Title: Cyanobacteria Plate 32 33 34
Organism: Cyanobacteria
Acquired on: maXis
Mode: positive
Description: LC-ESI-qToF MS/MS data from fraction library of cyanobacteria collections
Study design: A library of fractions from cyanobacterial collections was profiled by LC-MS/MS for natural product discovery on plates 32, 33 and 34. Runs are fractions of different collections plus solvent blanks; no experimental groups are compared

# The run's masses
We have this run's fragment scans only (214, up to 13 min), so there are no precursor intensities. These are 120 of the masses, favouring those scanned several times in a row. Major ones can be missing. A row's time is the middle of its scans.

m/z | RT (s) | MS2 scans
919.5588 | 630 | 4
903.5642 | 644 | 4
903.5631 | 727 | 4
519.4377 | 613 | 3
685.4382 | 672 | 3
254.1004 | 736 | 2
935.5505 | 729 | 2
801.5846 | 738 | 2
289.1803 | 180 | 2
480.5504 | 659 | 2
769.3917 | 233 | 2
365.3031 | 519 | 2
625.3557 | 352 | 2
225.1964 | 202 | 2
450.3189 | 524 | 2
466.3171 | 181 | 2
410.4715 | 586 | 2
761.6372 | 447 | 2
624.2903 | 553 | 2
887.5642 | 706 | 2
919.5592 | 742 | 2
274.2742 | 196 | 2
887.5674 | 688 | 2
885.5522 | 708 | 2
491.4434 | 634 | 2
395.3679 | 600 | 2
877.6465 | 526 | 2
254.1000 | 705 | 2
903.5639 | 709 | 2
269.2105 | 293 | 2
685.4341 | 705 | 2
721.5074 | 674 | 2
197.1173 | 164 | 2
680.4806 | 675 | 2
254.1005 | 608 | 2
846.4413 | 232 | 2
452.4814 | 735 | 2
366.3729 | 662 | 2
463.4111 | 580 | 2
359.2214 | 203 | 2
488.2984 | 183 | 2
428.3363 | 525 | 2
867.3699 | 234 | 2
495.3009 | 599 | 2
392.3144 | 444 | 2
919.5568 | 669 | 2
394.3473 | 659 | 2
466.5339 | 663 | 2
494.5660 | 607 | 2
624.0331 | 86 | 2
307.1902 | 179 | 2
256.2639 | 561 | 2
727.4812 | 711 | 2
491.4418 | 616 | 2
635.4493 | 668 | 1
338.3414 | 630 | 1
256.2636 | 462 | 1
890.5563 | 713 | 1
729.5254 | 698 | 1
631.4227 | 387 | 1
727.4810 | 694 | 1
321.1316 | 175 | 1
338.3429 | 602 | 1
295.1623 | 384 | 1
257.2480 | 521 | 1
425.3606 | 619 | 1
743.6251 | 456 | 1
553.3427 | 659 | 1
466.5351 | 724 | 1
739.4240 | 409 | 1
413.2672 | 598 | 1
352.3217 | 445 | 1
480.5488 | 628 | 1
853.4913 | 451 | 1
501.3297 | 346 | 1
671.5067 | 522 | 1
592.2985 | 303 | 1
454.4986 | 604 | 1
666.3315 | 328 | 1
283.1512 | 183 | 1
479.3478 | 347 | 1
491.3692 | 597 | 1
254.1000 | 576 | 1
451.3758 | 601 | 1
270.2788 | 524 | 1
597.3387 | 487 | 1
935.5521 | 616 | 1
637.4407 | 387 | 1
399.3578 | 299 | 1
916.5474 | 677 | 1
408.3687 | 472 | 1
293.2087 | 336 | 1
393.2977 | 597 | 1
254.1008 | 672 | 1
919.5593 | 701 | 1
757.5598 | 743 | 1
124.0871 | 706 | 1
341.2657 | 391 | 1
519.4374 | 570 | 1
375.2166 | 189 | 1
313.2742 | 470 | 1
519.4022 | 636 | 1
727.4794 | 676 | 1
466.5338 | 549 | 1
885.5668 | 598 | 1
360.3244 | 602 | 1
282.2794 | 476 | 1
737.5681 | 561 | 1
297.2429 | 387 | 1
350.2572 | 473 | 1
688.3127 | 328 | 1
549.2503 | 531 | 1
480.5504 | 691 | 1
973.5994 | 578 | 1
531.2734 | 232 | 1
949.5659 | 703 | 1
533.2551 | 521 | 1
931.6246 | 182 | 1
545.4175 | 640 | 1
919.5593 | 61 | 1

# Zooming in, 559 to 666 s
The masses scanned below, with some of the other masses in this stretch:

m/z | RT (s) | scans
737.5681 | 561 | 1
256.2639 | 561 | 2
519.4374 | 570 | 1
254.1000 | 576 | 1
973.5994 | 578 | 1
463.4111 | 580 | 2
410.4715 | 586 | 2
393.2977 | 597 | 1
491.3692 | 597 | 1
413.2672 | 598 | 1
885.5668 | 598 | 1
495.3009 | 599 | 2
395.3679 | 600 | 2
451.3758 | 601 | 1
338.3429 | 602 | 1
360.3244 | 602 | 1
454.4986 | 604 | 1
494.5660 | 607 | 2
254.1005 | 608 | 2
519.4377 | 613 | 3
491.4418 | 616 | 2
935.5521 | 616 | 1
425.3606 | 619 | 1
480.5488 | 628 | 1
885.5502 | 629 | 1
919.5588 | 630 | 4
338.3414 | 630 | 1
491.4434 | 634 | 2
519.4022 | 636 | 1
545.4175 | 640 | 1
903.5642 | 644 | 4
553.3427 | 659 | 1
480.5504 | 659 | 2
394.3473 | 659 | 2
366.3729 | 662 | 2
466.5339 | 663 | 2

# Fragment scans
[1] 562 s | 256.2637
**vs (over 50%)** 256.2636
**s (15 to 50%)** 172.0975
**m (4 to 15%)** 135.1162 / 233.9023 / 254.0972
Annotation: Best ion formula, uncertain: C16H34NO+.

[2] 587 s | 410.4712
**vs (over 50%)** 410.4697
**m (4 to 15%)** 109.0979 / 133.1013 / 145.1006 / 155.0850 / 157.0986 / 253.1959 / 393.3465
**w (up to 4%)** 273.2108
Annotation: Best ion formula, uncertain: C28H60N+. This scan alone may not settle the call.

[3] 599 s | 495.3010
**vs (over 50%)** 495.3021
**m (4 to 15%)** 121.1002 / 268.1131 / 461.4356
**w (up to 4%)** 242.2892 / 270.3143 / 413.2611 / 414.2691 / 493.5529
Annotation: Best ion formula, uncertain: C33H39N2O2+. This scan alone may not settle the call. Estimated probability 0.73.
Fragment ions:
- 121.1002: C9H13+
- 268.1131: C20H14N+
- 413.2611: C28H33N2O+ (C5H6O lost)
- 414.2691: C28H34N2O+•
- 495.3021: C33H39N2O2+ precursor

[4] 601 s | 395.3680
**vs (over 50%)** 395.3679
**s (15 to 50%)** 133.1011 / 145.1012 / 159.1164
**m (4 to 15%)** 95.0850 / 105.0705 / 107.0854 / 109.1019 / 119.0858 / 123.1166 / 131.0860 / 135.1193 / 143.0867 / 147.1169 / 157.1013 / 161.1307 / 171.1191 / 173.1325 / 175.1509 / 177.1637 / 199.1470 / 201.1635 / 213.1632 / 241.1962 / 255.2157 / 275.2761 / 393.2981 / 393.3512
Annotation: Best ion formula, uncertain: C29H47+. Estimated probability 0.88. Class: Steroids and steroid derivatives.
Ranked candidates:
- Ikshusterol, CCC(CCC(C)C1CCC2C3C(O)C=C4CC(O)CCC4(C)C3CCC12C)C(C)C as [M+H-2H2O]+: 19%
- Stigmast-4-ene-3,6-diol, CCC(CCC(C)C1CCC2C3CC(O)C4=CC(O)CCC4(C)C3CCC12C)C(C)C as [M+H-2H2O]+: 4%
- CCC(CCC(C)C1CCC2C3C=CC4=CC=CCC4(C)C3CCC12C)C(C)C as [M+H]+: 4%
- not listed: 73%
Fragment ions:
- 95.0850: C7H11+
- 105.0705: C8H9+
- 107.0854: C8H11+
- 109.1019: C8H13+
- 119.0858: C9H11+
- 123.1166: C9H15+
- 131.0860: C10H11+
- 133.1011: C10H13+
- 145.1012: C11H13+
- 147.1169: C11H15+
- 157.1013: C12H13+
- 159.1164: C12H15+
- 173.1325: C13H17+
- 177.1637: C13H21+
- 199.1470: C15H19+ (C14H28 lost)
- 201.1635: C15H21+ (C14H26 lost)
- 213.1632: C16H21+ (C13H26 lost)
- 241.1962: C18H25+ (C11H22 lost)
- 395.3679: C29H47+ precursor

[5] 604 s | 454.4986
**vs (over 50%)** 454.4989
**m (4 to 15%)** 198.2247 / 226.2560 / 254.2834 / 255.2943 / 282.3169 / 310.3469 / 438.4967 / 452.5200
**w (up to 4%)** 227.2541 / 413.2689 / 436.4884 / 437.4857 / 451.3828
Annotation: Best ion formula, uncertain: C30H64NO+.

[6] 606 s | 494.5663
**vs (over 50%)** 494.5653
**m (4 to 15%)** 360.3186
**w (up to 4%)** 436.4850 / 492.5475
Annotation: Best ion formula, uncertain: C34H72N+.

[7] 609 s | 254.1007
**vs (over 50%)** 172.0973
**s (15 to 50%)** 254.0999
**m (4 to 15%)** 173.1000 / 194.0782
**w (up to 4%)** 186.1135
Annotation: C10H17NNaO5+; most likely C10H17NO5 as [M+Na]+. No structure assigned. Estimated probability 0.91. Class: Carboxylic acids and derivatives.
Ranked candidates for C10H17NO5 [M+Na]+:
- 2-[acetyl(2-acetyloxyethyl)amino]ethyl acetate, CC(=O)OCCN(CCOC(C)=O)C(C)=O: 42%
- (2-acetamido-3-acetyloxybutyl) acetate, CC(=O)NC(COC(C)=O)C(C)OC(C)=O: 4%
- CC(=O)OCC(COC(C)=O)N(C)C(C)=O (in silico): 3%
- not listed: 51%
Fragment ions:
- 172.0973: C8H14NO3+ (C2H3NaO2 lost)
- 194.0782: C8H13NNaO3+ (C2H4O2 lost)
- 254.0999: C10H17NNaO5+ precursor

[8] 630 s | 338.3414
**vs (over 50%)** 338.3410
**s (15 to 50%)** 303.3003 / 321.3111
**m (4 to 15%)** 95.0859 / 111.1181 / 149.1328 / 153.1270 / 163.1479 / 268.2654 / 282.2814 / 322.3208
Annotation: Ion formula C22H44NO+; adduct and structure open. This scan alone may not settle the call.

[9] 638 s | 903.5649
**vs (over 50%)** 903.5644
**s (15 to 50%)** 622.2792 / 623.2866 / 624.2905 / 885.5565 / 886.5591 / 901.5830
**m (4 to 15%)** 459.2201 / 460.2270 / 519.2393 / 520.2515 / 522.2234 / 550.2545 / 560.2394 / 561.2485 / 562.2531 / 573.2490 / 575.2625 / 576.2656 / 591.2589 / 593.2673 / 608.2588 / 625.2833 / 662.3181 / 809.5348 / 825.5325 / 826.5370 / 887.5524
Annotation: C55H75N4O7+; most likely C55H74N4O7 as [M+H]+. No structure assigned. This scan alone may not settle the call. Estimated probability 0.73.
Fragment ions:
- 459.2201: C30H27N4O+
- 460.2270: C32H30NO2+
- 520.2515: C34H34NO4+
- 522.2234: C28H32N3O7+
- 550.2545: C30H36N3O7+
- 561.2485: C34H33N4O4+
- 562.2531: C31H36N3O7+
- 573.2490: C35H33N4O4+
- 576.2656: C36H36N2O5+•
- 591.2589: C35H35N4O5+
- 593.2673: C36H37N2O6+
- 608.2588: C35H36N4O6+•
- 622.2792: C38H40NO7+
- 623.2866: C36H39N4O6+
- 662.3181: C40H44N3O6+
- 825.5325: C53H69N4O4+ (C2H6O3 lost)
- 885.5565: C55H73N4O6+ (H2O lost)
- 886.5591: C55H74N4O6+•
- 903.5644: C55H75N4O7+ precursor

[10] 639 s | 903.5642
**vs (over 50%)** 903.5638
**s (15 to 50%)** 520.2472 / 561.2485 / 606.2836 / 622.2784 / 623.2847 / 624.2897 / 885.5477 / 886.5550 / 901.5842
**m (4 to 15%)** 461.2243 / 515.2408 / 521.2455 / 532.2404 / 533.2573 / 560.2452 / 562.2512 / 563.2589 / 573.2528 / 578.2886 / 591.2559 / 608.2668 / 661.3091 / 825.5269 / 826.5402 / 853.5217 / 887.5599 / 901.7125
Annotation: C55H75N4O7+; most likely C55H74N4O7 as [M+H]+. No structure assigned. This scan alone may not settle the call. Estimated probability 0.73.
Fragment ions:
- 521.2455: C33H33N2O4+
- 532.2404: C30H34N3O6+
- 533.2573: C33H33N4O3+
- 560.2452: C36H34NO5+
- 561.2485: C34H33N4O4+
- 563.2589: C31H37N3O7+•
- 573.2528: C35H33N4O4+
- 591.2559: C35H35N4O5+
- 606.2836: C38H40NO6+
- 608.2668: C37H38NO7+
- 622.2784: C38H40NO7+
- 623.2847: C36H39N4O6+
- 624.2897: C36H40N4O6+•
- 825.5269: C53H69N4O4+ (C2H6O3 lost)
- 853.5217: C54H69N4O5+
- 885.5477: C55H73N4O6+ (H2O lost)
- 886.5550: C55H74N4O6+•
- 903.5638: C55H75N4O7+ precursor

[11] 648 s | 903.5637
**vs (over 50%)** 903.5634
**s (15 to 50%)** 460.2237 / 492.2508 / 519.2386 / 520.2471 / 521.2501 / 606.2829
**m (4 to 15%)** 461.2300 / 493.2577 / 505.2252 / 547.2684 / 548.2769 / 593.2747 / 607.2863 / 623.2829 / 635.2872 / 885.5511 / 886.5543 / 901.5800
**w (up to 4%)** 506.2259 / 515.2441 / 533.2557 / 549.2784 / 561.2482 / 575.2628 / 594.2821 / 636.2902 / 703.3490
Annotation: Best ion formula, uncertain: C55H75N4O7+. This scan alone may not settle the call. Estimated probability 0.77.
Fragment ions:
- 506.2259: C28H32N3O6+
- 561.2482: C34H33N4O4+
- 575.2628: C35H35N4O4+
- 593.2747: C35H37N4O5+
- 594.2821: C37H40NO6+
- 606.2829: C38H40NO6+
- 623.2829: C36H39N4O6+
- 635.2872: C37H39N4O6+
- 703.3490: C42H47N4O6+
- 885.5511: C55H73N4O6+ (H2O lost)
- 886.5543: C55H74N4O6+•
- 903.5634: C55H75N4O7+ precursor

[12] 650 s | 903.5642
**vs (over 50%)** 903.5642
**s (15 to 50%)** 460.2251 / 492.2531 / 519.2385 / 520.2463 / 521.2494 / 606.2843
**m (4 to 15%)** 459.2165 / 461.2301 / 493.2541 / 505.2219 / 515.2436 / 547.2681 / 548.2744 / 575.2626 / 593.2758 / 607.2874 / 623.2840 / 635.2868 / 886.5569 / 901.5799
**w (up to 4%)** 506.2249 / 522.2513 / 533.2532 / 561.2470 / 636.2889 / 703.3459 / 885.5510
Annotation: Best ion formula, uncertain: C55H75N4O7+. This scan alone may not settle the call. Estimated probability 0.79.
Fragment ions:
- 492.2531: C33H34NO3+
- 548.2744: C31H38N3O6+
- 561.2470: C34H33N4O4+
- 575.2626: C35H35N4O4+
- 593.2758: C35H37N4O5+
- 606.2843: C38H40NO6+
- 623.2840: C36H39N4O6+
- 635.2868: C37H39N4O6+
- 703.3459: C42H47N4O6+
- 885.5510: C55H73N4O6+ (H2O lost)
- 886.5569: C55H74N4O6+•
- 903.5642: C55H75N4O7+ precursor

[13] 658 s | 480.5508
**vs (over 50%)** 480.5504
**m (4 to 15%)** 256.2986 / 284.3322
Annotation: Ion formula C33H70N+; adduct and structure open. This scan alone may not settle the call. Estimated probability 0.95.
Ranked candidates for C33H69N [M+H]+:
- N-hexadecyl-N-methylhexadecan-1-amine, CCCCCCCCCCCCCCCCN(C)CCCCCCCCCCCCCCCC: 29%
- CCC(CCCC(C)CCCC(C)C)CCN(C)CCC(CC)CCCC(C)CCCC(C)C: 3%
- not listed: 68%
Fragment ions:
- 256.2986: C17H38N+
- 284.3322: C19H42N+ (C14H28 lost)
- 480.5504: C33H70N+ precursor

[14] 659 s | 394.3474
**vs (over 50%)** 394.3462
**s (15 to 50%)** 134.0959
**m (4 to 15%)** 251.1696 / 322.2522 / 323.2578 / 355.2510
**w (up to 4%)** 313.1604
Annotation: [M+H]+ of C28H43N, probably DODPA, CC(C)(C)CC(C)(C)c1ccc(Nc2ccc(C(C)(C)CC(C)(C)C)cc2)cc1. This scan alone may not settle the call. Estimated probability 0.72.
Ranked candidates for C28H43N [M+H]+:
- DODPA, CC(C)(C)CC(C)(C)c1ccc(Nc2ccc(C(C)(C)CC(C)(C)C)cc2)cc1: 72%
- CCC(C)CC(C)(C)c1ccc(Nc2ccc(C(C)(C)CC(C)(C)C)cc2)cc1: 5%
- not listed: 23%
Fragment ions:
- 134.0959: C9H12N+
- 322.2522: C23H32N+ (piece *C(C)(C)c1ccc(Nc2ccc(C(C)(C)CC(C)(C)C)cc2)cc1)
- 394.3462: C28H44N+ precursor

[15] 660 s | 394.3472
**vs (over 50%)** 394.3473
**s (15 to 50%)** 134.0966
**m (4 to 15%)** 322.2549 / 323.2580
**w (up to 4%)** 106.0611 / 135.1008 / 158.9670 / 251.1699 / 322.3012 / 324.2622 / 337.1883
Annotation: [M+H]+ of C28H43N; best candidate, uncertain: DODPA, CC(C)(C)CC(C)(C)c1ccc(Nc2ccc(C(C)(C)CC(C)(C)C)cc2)cc1. This scan alone may not settle the call. Estimated probability 0.55.
Ranked candidates for C28H43N [M+H]+:
- DODPA, CC(C)(C)CC(C)(C)c1ccc(Nc2ccc(C(C)(C)CC(C)(C)C)cc2)cc1: 55%
- CCC(C)CC(C)(C)c1ccc(Nc2ccc(C(C)(C)CC(C)(C)C)cc2)cc1: 13%
- CC(C)CCC(C)(C)c1ccc(Nc2ccc(C(C)(C)CC(C)(C)C)cc2)cc1: 3%
- not listed: 29%
Fragment ions:
- 134.0966: C9H12N+
- 322.2549: C23H32N+ (C5H12 lost)
- 394.3473: C28H44N+ precursor

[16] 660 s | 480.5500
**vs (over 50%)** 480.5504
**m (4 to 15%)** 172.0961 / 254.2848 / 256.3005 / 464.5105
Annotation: Ion formula C33H70N+; adduct and structure open. Estimated probability 0.97.
Ranked candidates for C33H69N [M+H]+:
- N-hexadecyl-N-methylhexadecan-1-amine, CCCCCCCCCCCCCCCCN(C)CCCCCCCCCCCCCCCC: 32%
- CCC(CCCC(C)CCCC(C)C)CCN(C)CCC(CC)CCCC(C)CCCC(C)C: 3%
- not listed: 65%
Fragment ions:
- 254.2848: C17H36N+
- 256.3005: C17H38N+
- 480.5504: C33H70N+ precursor

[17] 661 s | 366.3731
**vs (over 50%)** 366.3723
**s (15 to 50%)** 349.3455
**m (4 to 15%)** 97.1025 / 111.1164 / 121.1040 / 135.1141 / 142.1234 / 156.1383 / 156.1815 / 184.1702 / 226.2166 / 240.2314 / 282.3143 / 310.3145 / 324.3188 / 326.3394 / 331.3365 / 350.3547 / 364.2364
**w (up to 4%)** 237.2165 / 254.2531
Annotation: [M+H]+ of FA 24:1 amide, C24H47NO. Estimated probability 1.00.
Fragment ions:
- 111.1164: C8H15+
- 142.1234: C8H16NO+
- 156.1383: C9H18NO+
- 184.1702: C11H22NO+ (C13H26 lost)
- 226.2166: C14H28NO+ (C10H20 lost)
- 240.2314: C15H30NO+ (C9H18 lost)
- 282.3143: C19H40N+ (C5H8O lost)
- 326.3394: C21H44NO+ (C3H4 lost)
- 331.3365: C24H43+ (H2O + NH3 lost)
- 349.3455: C24H45O+ (NH3 lost)
- 366.3723: C24H48NO+ precursor

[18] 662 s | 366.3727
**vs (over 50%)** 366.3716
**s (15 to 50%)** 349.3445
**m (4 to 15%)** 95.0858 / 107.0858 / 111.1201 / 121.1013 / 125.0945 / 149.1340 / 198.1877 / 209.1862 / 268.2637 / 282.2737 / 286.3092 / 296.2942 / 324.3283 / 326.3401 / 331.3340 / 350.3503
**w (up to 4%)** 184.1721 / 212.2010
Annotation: Probably FA 24:1 amide, C24H47NO, as [M+H]+. Estimated probability 0.74.
Fragment ions:
- 95.0858: C7H11+
- 107.0858: C8H11+
- 121.1013: C9H13+
- 212.2010: C13H26NO+ (C11H22 lost)
- 268.2637: C17H34NO+ (C7H14 lost)
- 286.3092: C18H40NO+ (C6H8 lost)
- 296.2942: C19H38NO+ (C5H10 lost)
- 326.3401: C21H44NO+ (C3H4 lost)
- 331.3340: C24H43+ (H2O + NH3 lost)
- 349.3445: C24H45O+ (NH3 lost)
- 366.3716: C24H48NO+ precursor

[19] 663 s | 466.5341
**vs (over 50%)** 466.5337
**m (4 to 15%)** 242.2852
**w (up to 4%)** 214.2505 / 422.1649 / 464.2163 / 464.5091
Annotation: Ion formula C32H68N+; adduct and structure open.

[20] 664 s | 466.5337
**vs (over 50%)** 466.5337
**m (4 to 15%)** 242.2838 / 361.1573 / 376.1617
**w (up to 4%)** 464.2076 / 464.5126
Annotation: Best ion formula, uncertain: C32H68N+.

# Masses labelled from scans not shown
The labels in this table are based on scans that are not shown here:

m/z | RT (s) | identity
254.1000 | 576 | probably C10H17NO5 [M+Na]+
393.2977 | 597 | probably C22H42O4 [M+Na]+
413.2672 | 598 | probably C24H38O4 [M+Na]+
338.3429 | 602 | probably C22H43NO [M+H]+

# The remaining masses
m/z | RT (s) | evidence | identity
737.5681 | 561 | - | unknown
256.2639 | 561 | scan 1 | tentatively C16H34NO+
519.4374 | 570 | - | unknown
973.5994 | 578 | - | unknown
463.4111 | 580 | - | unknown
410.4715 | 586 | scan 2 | tentatively C28H60N+
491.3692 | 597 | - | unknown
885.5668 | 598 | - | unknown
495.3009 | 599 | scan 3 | tentatively C33H39N2O2+
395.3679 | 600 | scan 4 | tentatively C29H47+
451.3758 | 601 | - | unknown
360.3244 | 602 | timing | probably [M+Na]+ of the molecule that gives 338.3429 (C22H43NO)
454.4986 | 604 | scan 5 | tentatively C30H64NO+
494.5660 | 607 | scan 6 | tentatively C34H72N+
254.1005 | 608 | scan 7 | probably C10H17NO5 [M+Na]+
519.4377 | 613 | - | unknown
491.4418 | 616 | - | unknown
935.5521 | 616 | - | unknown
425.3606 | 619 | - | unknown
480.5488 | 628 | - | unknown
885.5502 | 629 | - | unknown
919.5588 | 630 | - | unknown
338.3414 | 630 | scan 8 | probably C22H44NO+
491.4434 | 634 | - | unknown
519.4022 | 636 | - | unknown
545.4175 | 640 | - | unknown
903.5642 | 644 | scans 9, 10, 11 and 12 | probably C55H74N4O7 [M+H]+
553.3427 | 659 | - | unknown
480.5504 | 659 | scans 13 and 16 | probably C33H70N+
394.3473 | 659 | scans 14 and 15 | likely DODPA, C28H43N [M+H]+, usually a lab contaminant
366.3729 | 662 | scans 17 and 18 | FA 24:1 amide, C24H47NO [M+H]+, usually a lab contaminant
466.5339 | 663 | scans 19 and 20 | probably C32H68N+

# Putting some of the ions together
- At 602 s, 2 masses probably come from one molecule, C22H43NO: 338.3429 [M+H]+ and 360.3244 [M+Na]+.